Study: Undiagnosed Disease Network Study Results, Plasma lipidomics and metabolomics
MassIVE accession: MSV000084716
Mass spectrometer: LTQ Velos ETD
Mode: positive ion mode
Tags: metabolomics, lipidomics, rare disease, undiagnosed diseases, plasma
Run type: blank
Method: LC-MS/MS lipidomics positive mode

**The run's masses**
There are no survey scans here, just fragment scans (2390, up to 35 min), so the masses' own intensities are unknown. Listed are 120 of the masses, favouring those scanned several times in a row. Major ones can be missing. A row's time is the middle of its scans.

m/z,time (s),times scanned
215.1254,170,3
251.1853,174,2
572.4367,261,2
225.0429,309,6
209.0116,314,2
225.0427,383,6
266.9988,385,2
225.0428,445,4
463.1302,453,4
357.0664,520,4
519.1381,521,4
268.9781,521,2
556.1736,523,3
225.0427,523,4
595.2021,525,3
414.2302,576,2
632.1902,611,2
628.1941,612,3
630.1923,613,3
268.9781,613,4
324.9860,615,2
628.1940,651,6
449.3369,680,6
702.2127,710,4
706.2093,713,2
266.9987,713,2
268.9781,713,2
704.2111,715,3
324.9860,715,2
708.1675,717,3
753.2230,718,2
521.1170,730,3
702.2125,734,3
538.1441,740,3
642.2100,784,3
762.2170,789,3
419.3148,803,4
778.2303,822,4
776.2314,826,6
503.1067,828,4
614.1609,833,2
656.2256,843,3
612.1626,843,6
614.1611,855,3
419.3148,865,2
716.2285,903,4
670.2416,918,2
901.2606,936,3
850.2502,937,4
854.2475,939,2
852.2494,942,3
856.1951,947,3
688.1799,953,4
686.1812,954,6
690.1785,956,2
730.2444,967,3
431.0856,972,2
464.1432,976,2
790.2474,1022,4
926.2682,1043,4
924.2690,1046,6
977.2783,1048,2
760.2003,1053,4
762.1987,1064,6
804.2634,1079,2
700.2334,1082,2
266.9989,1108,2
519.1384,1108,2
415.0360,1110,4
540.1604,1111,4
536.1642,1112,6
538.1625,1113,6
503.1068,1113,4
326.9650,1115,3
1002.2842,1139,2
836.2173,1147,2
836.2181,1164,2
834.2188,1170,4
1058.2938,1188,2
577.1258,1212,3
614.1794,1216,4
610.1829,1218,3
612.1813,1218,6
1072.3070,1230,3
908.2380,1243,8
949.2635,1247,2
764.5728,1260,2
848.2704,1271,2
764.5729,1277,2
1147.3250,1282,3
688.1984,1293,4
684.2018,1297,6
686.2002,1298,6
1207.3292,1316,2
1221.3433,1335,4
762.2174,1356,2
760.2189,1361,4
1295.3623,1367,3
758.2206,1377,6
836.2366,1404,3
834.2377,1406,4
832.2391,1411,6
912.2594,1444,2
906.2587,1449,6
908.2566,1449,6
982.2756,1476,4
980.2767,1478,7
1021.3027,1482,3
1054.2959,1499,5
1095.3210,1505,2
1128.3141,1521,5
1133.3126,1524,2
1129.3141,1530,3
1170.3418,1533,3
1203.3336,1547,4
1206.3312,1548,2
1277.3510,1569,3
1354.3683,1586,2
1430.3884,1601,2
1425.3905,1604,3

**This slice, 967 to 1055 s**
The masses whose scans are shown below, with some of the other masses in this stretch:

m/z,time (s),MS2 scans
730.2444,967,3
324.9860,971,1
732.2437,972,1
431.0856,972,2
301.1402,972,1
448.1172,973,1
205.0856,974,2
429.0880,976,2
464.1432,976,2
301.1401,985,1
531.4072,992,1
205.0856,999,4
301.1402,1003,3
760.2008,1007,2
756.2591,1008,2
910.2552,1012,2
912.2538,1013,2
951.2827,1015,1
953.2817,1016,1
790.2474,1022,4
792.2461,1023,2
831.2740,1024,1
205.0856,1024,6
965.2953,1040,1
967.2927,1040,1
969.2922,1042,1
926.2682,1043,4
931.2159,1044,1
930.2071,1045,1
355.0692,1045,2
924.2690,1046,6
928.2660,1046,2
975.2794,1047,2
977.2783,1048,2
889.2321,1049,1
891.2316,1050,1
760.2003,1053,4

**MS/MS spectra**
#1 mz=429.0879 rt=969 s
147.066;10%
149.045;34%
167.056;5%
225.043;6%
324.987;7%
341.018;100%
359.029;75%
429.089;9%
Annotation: Reads as siloxane background ion.

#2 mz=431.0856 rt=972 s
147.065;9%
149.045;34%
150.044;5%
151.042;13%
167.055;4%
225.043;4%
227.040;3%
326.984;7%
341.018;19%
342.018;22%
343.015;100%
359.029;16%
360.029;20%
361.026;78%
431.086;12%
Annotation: Reads as metal adduct ion.

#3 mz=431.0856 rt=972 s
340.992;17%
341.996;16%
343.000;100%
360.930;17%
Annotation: Reads as inorganic or metal-containing ion. A better scan would help confirm this.

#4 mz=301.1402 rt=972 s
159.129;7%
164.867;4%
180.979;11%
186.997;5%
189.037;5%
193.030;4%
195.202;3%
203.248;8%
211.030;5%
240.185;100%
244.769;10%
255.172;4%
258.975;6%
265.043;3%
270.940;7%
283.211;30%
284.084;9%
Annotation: Composition C16H22NaO4+; not identified further. Another ion of the same compound would help confirm this. Some main peaks are unassigned, so the spectrum may be mixed.

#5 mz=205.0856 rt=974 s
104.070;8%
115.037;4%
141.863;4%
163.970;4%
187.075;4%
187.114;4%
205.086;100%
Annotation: Ion formula probably C12H13O3+. A better scan would help confirm this.

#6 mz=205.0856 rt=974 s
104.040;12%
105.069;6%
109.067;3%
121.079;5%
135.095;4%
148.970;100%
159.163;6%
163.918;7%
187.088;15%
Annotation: Ion formula probably C12H13O3+. A better scan would help confirm this. Some main peaks are unassigned, so the spectrum may be mixed.

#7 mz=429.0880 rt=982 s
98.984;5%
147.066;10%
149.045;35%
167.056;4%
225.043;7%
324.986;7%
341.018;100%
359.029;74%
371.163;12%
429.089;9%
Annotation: Reads as siloxane background ion.

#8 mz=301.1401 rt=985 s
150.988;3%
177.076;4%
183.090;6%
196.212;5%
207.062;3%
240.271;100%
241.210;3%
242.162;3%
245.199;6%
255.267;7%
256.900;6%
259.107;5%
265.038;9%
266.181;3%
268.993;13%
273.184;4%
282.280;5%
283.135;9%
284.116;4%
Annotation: Ion formula probably C16H22NaO4+. A better scan would help confirm this.

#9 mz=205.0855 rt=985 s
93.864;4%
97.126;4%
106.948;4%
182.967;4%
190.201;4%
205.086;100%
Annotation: Ion formula probably C12H13O3+. A better scan would help confirm this.

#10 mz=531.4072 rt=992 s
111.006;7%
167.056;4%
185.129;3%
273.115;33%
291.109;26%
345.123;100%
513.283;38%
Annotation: Ion formula probably C30H59O5S+. A better scan would help confirm this. Some main peaks are unassigned, so the spectrum may be mixed.

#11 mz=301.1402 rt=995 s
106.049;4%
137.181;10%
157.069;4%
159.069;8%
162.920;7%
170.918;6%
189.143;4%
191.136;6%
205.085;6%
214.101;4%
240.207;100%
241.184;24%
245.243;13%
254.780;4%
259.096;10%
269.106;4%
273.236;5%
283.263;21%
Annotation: Ion formula probably C16H22NaO4+. A better scan would help confirm this. Some main peaks are unassigned, so the spectrum may be mixed.

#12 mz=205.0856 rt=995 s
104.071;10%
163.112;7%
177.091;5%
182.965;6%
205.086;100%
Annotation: Ion formula probably C12H13O3+. A better scan would help confirm this.

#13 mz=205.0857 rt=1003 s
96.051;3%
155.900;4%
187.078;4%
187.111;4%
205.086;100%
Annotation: Ion formula probably C12H13O3+. A better scan would help confirm this.

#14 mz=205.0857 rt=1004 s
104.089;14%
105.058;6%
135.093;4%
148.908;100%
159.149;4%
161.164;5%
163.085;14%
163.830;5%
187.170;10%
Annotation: Ion formula probably C12H13O3+. A better scan would help confirm this. Some main peaks are unassigned, so the spectrum may be mixed.

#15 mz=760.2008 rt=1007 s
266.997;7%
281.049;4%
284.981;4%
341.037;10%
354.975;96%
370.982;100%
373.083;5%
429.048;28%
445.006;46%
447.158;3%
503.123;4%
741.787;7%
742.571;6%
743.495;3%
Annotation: Reads as siloxane background ion. A better scan would help confirm this.

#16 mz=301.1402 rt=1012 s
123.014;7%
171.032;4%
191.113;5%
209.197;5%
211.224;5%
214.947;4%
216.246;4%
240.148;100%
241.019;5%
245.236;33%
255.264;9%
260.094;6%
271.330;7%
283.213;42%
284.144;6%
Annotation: Likely formula C16H22O4 ([M+Na]+, ion C16H22NaO4+). Class: Benzene and substituted derivatives. Another ion of the same compound would help confirm this.
Peaks:
  240.148 C15H21NaO+•

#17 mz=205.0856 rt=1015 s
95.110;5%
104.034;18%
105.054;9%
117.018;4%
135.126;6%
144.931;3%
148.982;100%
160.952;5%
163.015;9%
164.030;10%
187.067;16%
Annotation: Ion formula probably C12H13O3+. A better scan would help confirm this. Some main peaks are unassigned, so the spectrum may be mixed.

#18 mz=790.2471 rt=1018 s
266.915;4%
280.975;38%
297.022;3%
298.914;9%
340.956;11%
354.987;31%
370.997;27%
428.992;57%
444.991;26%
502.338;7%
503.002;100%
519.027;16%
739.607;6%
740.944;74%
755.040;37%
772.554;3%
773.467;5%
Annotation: Reads as siloxane background ion. A better scan would help confirm this.

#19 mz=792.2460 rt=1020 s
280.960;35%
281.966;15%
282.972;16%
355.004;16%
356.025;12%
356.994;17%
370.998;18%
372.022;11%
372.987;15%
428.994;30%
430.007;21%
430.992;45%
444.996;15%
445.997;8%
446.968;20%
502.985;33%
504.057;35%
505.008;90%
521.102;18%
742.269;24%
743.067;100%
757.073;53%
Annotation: Reads as siloxane background ion. A better scan would help confirm this.

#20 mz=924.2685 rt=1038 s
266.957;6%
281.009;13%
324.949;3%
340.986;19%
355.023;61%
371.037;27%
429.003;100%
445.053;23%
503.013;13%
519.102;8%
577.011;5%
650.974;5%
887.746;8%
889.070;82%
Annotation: Reads as siloxane background ion. A better scan would help confirm this.

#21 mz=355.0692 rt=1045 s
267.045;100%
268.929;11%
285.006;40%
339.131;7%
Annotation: Reads as siloxane background ion. A better scan would help confirm this.

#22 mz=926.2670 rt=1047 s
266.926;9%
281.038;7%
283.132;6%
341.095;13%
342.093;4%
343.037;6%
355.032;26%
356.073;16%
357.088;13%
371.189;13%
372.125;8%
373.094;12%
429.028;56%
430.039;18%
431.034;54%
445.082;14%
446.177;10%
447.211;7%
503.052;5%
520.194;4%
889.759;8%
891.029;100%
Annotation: Reads as siloxane background ion. A better scan would help confirm this.

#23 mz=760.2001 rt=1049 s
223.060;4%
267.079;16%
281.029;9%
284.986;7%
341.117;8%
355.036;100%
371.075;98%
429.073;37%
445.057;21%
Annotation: Reads as siloxane background ion. A better scan would help confirm this.

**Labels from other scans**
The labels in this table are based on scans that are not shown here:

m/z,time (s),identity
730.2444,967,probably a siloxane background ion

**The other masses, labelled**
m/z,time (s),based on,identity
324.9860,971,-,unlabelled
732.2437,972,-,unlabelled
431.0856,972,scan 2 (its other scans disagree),probably a metal adduct ion
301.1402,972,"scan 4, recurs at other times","probably C16H22NaO4+ (the spectrum may be mixed) (perhaps background, or a peak's tail)"
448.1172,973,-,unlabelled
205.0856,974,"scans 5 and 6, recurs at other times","tentatively C12H13O3+ (perhaps background, or a peak's tail)"
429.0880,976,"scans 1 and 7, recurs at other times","probably a siloxane background ion (perhaps background, or a peak's tail)"
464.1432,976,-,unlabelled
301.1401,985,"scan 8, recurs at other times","tentatively C16H22NaO4+ (perhaps background, or a peak's tail)"
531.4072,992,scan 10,tentatively C30H59O5S+ (the spectrum may be mixed)
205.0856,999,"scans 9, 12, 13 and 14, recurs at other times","tentatively C12H13O3+ (perhaps background, or a peak's tail)"
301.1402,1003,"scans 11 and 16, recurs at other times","probably C16H22O4 [M+Na]+ (perhaps background, or a peak's tail)"
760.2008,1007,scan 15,probably a siloxane background ion
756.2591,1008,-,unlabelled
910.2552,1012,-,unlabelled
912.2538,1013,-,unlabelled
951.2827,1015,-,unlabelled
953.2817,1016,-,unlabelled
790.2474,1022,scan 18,probably a siloxane background ion
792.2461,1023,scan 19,probably a siloxane background ion
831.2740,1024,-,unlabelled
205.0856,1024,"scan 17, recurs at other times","tentatively C12H13O3+ (the spectrum may be mixed) (perhaps background, or a peak's tail)"
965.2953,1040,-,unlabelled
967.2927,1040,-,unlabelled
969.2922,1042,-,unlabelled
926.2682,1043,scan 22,probably a siloxane background ion
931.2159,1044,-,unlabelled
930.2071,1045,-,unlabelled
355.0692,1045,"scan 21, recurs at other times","probably a siloxane background ion (perhaps background, or a peak's tail)"
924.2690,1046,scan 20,probably a siloxane background ion
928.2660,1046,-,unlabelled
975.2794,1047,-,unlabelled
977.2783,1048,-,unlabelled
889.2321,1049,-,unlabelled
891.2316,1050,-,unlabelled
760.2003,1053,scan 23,probably a siloxane background ion